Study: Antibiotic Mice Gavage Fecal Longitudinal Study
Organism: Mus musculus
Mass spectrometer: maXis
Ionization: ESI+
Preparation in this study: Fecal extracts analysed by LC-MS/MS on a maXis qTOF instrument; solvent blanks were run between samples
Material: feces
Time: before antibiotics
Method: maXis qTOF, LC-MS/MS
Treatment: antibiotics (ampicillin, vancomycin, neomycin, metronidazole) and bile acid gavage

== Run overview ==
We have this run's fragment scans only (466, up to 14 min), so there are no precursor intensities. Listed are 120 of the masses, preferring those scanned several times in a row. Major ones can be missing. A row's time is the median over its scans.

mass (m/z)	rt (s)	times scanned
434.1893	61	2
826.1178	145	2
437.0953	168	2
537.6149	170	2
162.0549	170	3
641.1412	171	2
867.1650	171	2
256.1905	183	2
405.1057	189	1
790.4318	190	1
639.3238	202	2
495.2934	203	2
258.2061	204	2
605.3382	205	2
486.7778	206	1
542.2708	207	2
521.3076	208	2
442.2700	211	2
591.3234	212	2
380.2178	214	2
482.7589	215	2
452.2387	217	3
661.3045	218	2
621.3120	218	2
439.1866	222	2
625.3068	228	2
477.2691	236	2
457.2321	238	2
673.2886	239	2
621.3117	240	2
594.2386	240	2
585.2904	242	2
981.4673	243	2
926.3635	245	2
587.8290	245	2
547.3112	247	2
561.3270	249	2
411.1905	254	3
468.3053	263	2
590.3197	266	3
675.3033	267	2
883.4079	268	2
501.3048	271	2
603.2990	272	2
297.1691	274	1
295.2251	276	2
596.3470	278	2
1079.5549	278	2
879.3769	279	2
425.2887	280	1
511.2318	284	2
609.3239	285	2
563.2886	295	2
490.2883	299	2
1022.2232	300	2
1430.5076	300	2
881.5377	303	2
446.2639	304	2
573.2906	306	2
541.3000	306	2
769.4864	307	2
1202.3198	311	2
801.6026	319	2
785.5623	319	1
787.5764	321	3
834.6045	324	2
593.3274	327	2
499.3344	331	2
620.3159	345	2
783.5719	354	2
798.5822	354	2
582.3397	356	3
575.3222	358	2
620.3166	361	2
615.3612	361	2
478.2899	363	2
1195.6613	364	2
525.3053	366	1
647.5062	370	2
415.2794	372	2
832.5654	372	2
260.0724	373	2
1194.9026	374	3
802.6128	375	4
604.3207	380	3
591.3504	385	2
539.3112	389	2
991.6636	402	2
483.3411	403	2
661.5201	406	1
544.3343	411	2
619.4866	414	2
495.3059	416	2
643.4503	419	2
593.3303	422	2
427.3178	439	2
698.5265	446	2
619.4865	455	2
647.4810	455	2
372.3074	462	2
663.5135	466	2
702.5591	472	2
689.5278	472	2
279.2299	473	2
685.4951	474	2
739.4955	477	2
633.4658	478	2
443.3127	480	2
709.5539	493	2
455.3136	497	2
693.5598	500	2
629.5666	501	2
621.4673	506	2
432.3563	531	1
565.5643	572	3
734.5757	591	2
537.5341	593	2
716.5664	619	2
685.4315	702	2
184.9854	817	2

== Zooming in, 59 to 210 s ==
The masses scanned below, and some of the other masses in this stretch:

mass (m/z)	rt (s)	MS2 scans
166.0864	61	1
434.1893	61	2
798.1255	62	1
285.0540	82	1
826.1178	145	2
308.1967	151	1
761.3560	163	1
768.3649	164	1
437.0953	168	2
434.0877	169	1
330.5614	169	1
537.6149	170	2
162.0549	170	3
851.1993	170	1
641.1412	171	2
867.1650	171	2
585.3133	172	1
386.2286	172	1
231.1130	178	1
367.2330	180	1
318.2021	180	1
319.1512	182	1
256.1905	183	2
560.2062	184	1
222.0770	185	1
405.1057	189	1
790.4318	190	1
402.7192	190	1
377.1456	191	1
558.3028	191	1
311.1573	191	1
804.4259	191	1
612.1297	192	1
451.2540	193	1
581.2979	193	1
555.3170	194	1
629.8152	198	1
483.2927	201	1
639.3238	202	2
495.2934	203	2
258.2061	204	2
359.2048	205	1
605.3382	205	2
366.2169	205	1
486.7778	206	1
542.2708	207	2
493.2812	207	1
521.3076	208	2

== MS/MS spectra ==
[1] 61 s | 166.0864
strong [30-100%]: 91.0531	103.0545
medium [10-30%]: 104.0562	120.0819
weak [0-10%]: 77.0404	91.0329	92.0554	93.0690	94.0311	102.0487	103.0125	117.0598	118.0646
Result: Precursor loses CH2O2 to 120.0819. Formula candidates: C9H12NO2+ 0.76. If right, neutral C9H11NO2, [M+H]+. Assuming C9H12NO2+: fragment formulas: 118.0646 C8H8N+, 103.0545 C8H7+, 93.0690 C7H9+, 91.0531 C7H7+. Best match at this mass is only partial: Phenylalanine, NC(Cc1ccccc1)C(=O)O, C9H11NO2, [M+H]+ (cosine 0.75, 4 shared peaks).

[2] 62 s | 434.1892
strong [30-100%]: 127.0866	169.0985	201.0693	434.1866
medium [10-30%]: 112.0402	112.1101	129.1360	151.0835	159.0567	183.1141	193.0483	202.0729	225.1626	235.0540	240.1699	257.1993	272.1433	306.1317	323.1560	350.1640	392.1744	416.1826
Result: Tentative composition C17H32N5O4S2+.
Peak formulas, by exact mass: m/z 127.0866 C6H11N2O+ | m/z 193.0483 C10H9O4+ | m/z 235.0540 C11H11N2O2S+ | m/z 240.1699 C12H22N3O2+ (loss of C5H10N2O2S2) | m/z 272.1433 C12H22N3O2S+ (loss of C5H10N2O2S) | m/z 323.1560 C12H27N4O2S2+ (loss of C5H5NO2) | m/z 350.1640 C16H24N5O2S+ | m/z 434.1866 C17H32N5O4S2+ (precursor)

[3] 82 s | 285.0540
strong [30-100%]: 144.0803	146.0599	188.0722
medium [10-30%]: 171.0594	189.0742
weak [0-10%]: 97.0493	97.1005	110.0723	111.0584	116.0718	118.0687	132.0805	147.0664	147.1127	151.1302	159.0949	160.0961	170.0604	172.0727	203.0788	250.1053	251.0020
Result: Likely 3-(1H-indol-3-yl)-2-(sulfoamino)propanoic acid, O=C(O)C(Cc1c[nH]c2ccccc12)NS(=O)(=O)O (C11H12N2O5S, [M+H]+).
Peak formulas, by exact mass: m/z 132.0805 C9H10N+ (*Cc1c[nH]c2ccccc12) | m/z 144.0803 C10H10N+ (loss of CH3NO5S) | m/z 146.0599 C9H8NO+ (loss of C2H5NO4S) | m/z 171.0594 C7H11N2OS+ (loss of C4H2O4)
Ranked candidates for C11H12N2O5S [M+H]+: 3-(1H-indol-3-yl)-2-(sulfoamino)propanoic acid, O=C(O)C(Cc1c[nH]c2ccccc12)NS(=O)(=O)O, p=0.70 | something else, p=0.30

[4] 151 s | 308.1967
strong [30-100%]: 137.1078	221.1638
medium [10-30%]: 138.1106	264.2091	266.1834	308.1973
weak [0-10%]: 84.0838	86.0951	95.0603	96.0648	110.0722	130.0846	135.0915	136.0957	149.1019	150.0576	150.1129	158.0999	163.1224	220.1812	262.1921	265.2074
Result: Likely formula C16H25N3O3 ([M+H]+, ion C16H26N3O3+). A better scan would help confirm this.
Peak formulas, by exact mass: m/z 95.0603 C5H7N2+ | m/z 135.0915 C8H11N2+ (loss of C8H15NO3) | m/z 136.0957 C5H14NO3+ (loss of C11H12N2) | m/z 137.1078 C8H13N2+ (loss of C8H13NO3) | m/z 150.1129 C6H16NO3+ (loss of C10H10N2) | m/z 163.1224 C10H15N2+ (loss of C6H11NO3) | m/z 220.1812 C13H22N3+ (loss of C3H4O3) | m/z 221.1638 C13H21N2O+ (loss of C3H5NO2) | m/z 262.1921 C15H24N3O+ (loss of CH2O2) | m/z 308.1973 C16H26N3O3+ (precursor)

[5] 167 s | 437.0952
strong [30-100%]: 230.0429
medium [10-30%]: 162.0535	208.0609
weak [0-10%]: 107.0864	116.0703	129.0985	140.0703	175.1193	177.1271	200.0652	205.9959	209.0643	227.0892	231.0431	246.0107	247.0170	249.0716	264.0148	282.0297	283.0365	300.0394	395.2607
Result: Tentative composition C20H18N2NaO8+.
Peak formulas, by exact mass: m/z 116.0703 C5H10NO2+ | m/z 208.0609 C10H10NO4+ | m/z 230.0429 C10H9NNaO4+ | m/z 264.0148 C11H6NO7+ (loss of C9H12NNaO)

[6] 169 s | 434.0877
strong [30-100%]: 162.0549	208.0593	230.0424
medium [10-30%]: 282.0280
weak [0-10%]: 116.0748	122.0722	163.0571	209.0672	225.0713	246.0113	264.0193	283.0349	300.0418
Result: Formula candidates: C15H20N3O10S+ 0.09. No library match.

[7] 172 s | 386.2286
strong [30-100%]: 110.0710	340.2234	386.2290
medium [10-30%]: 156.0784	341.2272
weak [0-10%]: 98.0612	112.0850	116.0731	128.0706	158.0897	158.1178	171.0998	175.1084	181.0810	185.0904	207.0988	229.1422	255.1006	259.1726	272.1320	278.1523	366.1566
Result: Tentative composition C18H32N3O6+. Likely class: Carboxylic acids and derivatives. A better scan would help confirm this.
Peak formulas, by exact mass: m/z 110.0710 C5H8N3+ | m/z 128.0706 C6H10NO2+ | m/z 158.1178 C8H16NO2+ | m/z 175.1084 C7H15N2O3+ | m/z 181.0810 C5H13N2O5+ | m/z 207.0988 C10H13N3O2+• | m/z 229.1422 C12H21O4+ (loss of C6H11N3O2) | m/z 278.1523 C16H22O4+• | m/z 340.2234 C17H30N3O4+ (loss of CH2O2) | m/z 386.2290 C18H32N3O6+ (precursor)

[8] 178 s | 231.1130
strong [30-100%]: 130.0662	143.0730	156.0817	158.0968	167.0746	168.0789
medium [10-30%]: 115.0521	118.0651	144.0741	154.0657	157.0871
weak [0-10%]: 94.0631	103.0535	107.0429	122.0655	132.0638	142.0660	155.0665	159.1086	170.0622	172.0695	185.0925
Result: Tentatively Tetrahydroharman-3-carboxylic acid, CC1NC(C(=O)O)Cc2c1[nH]c1ccccc21 or a related isomer (C13H14N2O2, [M+H]+). Likely class: Harmala alkaloids. A better scan would help confirm this.
Peak formulas, by exact mass: m/z 103.0535 C8H7+ (loss of C5H8N2O2) | m/z 118.0651 C8H8N+ (loss of C5H7NO2) | m/z 143.0730 C10H9N+• | m/z 154.0657 C11H8N+ (loss of C2H7NO2) | m/z 158.0968 C11H12N+ (loss of C2H3NO2)
Ranked candidates for C13H14N2O2 [M+H]+: Tetrahydroharman-3-carboxylic acid, CC1NC(C(=O)O)Cc2c1[nH]c1ccccc21, p=0.44 | CC1c2c([nH]c3ccccc23)CNC1C(=O)O, p=0.05 | CC1NCC(C(=O)O)c2c1[nH]c1ccccc21, p=0.04 | something else, p=0.47

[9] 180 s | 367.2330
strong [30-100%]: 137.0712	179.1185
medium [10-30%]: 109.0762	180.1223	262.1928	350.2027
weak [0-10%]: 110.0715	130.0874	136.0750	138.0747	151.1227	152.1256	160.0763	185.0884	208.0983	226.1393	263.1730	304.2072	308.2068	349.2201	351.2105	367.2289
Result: Tentative composition C18H31N4O4+.
Peak formulas, by exact mass: m/z 109.0762 C6H9N2+ | m/z 110.0715 C5H8N3+ | m/z 136.0750 C8H10NO+ | m/z 137.0712 C7H9N2O+ | m/z 151.1227 C9H15N2+ | m/z 160.0763 C10H10NO+ | m/z 179.1185 C10H15N2O+ (loss of C8H16N2O3)

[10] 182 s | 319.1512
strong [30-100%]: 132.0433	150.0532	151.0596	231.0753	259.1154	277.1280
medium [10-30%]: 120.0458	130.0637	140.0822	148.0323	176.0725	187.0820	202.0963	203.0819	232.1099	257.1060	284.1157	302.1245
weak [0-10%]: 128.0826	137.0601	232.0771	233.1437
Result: Likely formula C14H18N6O3 ([M+H]+, ion C14H19N6O3+).
Peak formulas, by exact mass: m/z 132.0433 C8H6NO+ (loss of C6H13N5O2) | m/z 137.0601 C8H9O2+ (loss of C6H10N6O) | m/z 140.0822 C6H10N3O+ (loss of C8H9N3O2) | m/z 150.0532 C6H6N4O+• | m/z 187.0820 C6H11N4O3+ (loss of C8H8N2) | m/z 202.0963 C11H12N3O+ (loss of C3H7N3O2) | m/z 203.0819 C11H11N2O2+ (loss of C3H8N4O) | m/z 231.0753 C12H11N2O3+ (loss of C2H8N4) | m/z 277.1280 C13H17N4O3+ (loss of CH2N2) | m/z 302.1245 C14H16N5O3+ (loss of NH3)

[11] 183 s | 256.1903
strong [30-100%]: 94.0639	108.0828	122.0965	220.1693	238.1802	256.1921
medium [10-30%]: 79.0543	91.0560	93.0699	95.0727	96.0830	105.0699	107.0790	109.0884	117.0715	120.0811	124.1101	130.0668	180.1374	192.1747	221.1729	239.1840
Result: Likely formula C14H25NO3 ([M+H]+, ion C14H26NO3+).
Peak formulas, by exact mass: m/z 79.0543 C6H7+ (loss of C8H19NO3) | m/z 93.0699 C7H9+ (loss of C7H17NO3) | m/z 105.0699 C8H9+ | m/z 120.0811 C8H10N+ | m/z 122.0965 C8H12N+ (loss of C6H14O3) | m/z 180.1374 C11H18NO+ (loss of C3H8O2) | m/z 192.1747 C13H22N+ (loss of CH2O2 + H2O) | m/z 220.1693 C14H22NO+ (loss of 2 H2O) | m/z 238.1802 C14H24NO2+ (loss of H2O) | m/z 256.1921 C14H26NO3+ (precursor)

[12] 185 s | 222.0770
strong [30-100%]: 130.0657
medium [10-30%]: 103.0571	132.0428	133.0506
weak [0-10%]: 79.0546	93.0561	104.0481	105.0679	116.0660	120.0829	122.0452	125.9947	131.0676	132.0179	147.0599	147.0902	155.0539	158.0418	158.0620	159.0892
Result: Likely formula C11H11NO4 ([M+H]+, ion C11H12NO4+). A better scan would help confirm this.
Peak formulas, by exact mass: m/z 79.0546 C6H7+ (loss of C5H5NO4) | m/z 122.0452 C3H8NO4+ (loss of C8H4) | m/z 130.0657 C9H8N+ (loss of C2H4O4)

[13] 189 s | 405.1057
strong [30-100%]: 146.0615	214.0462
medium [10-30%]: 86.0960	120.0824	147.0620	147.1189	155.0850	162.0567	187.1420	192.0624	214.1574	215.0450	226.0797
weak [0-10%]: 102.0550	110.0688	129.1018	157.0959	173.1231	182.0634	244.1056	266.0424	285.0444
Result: Ion formula C20H18N2NaO6+; adduct and structure open. Another ion of the same compound would help confirm this.

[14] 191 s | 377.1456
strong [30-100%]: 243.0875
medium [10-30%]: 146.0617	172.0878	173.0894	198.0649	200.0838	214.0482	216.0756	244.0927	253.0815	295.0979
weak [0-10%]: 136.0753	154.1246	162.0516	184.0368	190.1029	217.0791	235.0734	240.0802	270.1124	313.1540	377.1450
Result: [M+H]+ of C17H20N4O6; best candidate, uncertain: Riboflavin, Cc1cc2nc3c(=O)[nH]c(=O)nc-3n(CC(O)C(O)C(O)CO)c2cc1C. Likely class: Pteridines and derivatives.
Peak formulas, by exact mass: m/z 136.0753 C8H10NO+ | m/z 162.0516 C4H8N3O4+ | m/z 198.0649 C11H8N3O+ (loss of C6H13NO5) | m/z 200.0838 C13H12O2+• | m/z 216.0756 C11H10N3O2+ (loss of C6H11NO4) | m/z 253.0815 C11H13N2O5+ (loss of C6H8N2O) | m/z 270.1124 C16H16NO3+ (loss of CH5N3O3) | m/z 377.1450 C17H21N4O6+ (precursor)
Ranked candidates for C17H20N4O6 [M+H]+: Riboflavin, Cc1cc2nc3c(=O)[nH]c(=O)nc-3n(CC(O)C(O)C(O)CO)c2cc1C, p=0.69 | Cc1cc2nc3[nH]c(=O)n(CC(O)C(O)C(O)CO)c(=O)c3nc2cc1C, p=0.05 | Cc1cc2nc(-c3nnco3)c(=O)n(CC(O)C(O)C(O)CO)c2cc1C, p=0.05 | Cc1cccc2c1nc1c(=O)n(C)c(=O)nc-1n2CC(O)C(O)C(O)CO, p=0.04 | something else, p=0.17

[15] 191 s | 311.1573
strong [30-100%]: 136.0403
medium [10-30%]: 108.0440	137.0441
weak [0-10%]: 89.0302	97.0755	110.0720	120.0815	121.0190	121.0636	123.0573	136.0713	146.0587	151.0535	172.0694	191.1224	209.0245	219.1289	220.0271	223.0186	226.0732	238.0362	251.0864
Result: By mass alone: 120.0815 C8H10N+, 97.0755 C5H9N2+. Formula: undetermined. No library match.

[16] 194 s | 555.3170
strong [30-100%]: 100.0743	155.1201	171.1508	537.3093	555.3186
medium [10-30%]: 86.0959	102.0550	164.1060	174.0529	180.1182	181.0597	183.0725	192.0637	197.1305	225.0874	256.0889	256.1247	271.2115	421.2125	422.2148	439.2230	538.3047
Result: By mass alone: 102.0550 C4H8NO2+, 86.0959 C5H12N+. Formula: undetermined. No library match.

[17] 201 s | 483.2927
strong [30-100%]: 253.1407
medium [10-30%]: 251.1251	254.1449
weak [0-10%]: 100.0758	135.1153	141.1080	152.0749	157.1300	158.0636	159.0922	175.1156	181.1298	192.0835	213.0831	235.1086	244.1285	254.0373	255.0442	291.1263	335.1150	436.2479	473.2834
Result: Ion formula C24H44NaO8+; adduct and structure open. A better scan would help confirm this.
Peak formulas, by exact mass: m/z 251.1251 C12H20NaO4+ | m/z 253.1407 C12H22NaO4+

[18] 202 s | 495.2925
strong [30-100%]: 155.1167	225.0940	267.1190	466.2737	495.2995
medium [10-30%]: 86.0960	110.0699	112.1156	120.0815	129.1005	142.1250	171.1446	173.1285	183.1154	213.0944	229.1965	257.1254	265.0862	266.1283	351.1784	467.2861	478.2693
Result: Tentative composition C28H39N4O4+. A better scan would help confirm this.

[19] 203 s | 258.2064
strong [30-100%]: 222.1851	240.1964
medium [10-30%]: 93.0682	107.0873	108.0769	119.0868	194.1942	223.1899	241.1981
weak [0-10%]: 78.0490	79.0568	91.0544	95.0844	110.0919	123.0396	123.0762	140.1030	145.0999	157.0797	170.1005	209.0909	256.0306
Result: Likely formula C14H27NO3 ([M+H]+, ion C14H28NO3+).
Peak formulas, by exact mass: m/z 91.0544 C7H7+ | m/z 95.0844 C7H11+ (loss of C7H17NO3) | m/z 145.0999 C11H13+ | m/z 222.1851 C14H24NO+ (loss of 2 H2O) | m/z 240.1964 C14H26NO2+ (loss of H2O)

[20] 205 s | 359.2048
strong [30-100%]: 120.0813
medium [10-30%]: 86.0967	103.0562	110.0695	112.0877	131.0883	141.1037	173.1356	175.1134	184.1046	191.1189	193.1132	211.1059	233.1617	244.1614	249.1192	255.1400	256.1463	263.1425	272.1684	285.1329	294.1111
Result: By mass alone: 120.0813 C8H10N+, 86.0967 C5H12N+. Formula: undetermined. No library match.

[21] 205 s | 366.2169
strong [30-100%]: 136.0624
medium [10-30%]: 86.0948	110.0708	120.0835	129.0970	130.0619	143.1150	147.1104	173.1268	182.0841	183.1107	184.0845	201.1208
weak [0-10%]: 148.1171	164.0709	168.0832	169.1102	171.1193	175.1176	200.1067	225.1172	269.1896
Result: Tentative composition C22H28N3O2+.

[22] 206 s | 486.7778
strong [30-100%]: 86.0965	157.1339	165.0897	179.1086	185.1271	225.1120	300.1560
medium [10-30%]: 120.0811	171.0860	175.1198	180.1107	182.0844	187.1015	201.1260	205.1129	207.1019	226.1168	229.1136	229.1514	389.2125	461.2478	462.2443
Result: By mass alone: 157.1339 C8H17N2O+, 120.0811 C8H10N+, 86.0965 C5H12N+. Formula: undetermined. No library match.

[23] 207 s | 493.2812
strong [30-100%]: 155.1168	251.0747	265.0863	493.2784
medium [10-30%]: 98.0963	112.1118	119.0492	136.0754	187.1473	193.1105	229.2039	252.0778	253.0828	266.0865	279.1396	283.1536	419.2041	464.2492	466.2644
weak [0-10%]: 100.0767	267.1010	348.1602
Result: Tentative composition C28H37N4O4+. A better scan would help confirm this.
Peak formulas, by exact mass: m/z 98.0963 C6H12N+ | m/z 112.1118 C7H14N+ | m/z 119.0492 C8H7O+ | m/z 136.0754 C8H10NO+ | m/z 155.1168 C8H15N2O+ | m/z 187.1473 C14H19+ | m/z 193.1105 C11H15NO2+• | m/z 253.0828 C14H11N3O2+• | m/z 265.0863 C17H13O3+ | m/z 267.1010 C17H15O3+ | m/z 283.1536 C16H19N4O+ | m/z 348.1602 C22H22NO3+ (loss of C6H15N3O) | m/z 493.2784 C28H37N4O4+ (precursor)
Ranked candidates for C28H36N4O4 [M+H]+: O=C1C2c3cc(ccc3OC2c2ccc(O)cc2)C2CC(O)=NCCCN1CCCCNCCCN2, p=0.23 | O=C1CC2NCCCCNCCCN(CCCN1)C(=O)C1c3cc2ccc3OC1c1ccc(O)cc1, p=0.05 | O=C1CC2NCCCNCCCCN(CCCN1)C(=O)C=Cc1ccc(O)c(c1)Oc1ccc2cc1, p=0.05 | O=C1CC2NCCCNCCCCN(CCCN1)C(=O)C1c3c(cccc32)OC1c1ccc(O)cc1, p=0.04 | something else, p=0.63

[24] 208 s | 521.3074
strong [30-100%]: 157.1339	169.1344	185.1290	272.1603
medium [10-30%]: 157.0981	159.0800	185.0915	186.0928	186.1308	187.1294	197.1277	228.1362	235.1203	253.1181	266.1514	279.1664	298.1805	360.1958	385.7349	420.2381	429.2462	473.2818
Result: By mass alone: 157.1339 C8H17N2O+. Formula: undetermined. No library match.

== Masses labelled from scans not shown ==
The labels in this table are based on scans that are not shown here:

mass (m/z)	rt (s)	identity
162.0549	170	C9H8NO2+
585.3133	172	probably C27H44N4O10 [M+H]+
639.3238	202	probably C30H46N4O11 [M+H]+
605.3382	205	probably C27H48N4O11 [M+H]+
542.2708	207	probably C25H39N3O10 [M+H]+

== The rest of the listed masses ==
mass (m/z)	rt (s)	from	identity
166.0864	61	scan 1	not assigned
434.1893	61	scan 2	tentatively C17H32N5O4S2+
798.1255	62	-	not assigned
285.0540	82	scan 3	likely 3-(1H-indol-3-yl)-2-(sulfoamino)propanoic acid, C11H12N2O5S [M+H]+
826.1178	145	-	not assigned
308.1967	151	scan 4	probably C16H25N3O3 [M+H]+
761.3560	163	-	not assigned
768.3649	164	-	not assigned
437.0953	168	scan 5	tentatively C20H18N2NaO8+
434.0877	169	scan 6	not assigned
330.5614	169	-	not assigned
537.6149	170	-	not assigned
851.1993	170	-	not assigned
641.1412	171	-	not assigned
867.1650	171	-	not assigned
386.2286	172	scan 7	tentatively C18H32N3O6+
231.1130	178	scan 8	tentatively Tetrahydroharman-3-carboxylic acid or an isomer, C13H14N2O2 [M+H]+
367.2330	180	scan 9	tentatively C18H31N4O4+
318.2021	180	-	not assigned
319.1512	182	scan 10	probably C14H18N6O3 [M+H]+
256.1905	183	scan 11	probably C14H25NO3 [M+H]+
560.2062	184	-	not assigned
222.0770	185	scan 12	probably C11H11NO4 [M+H]+
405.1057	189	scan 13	probably C20H18N2NaO6+
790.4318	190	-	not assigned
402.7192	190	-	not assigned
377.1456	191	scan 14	tentatively Riboflavin, C17H20N4O6 [M+H]+
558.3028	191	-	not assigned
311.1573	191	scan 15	not assigned
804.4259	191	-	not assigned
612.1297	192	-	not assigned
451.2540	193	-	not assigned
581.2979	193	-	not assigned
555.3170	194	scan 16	not assigned
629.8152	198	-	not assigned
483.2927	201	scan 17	probably C24H44NaO8+
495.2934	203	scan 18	tentatively C28H39N4O4+
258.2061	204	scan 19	probably C14H27NO3 [M+H]+
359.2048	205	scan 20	not assigned
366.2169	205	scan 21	tentatively C22H28N3O2+
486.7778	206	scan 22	not assigned
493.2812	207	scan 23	tentatively C28H37N4O4+
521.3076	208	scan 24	not assigned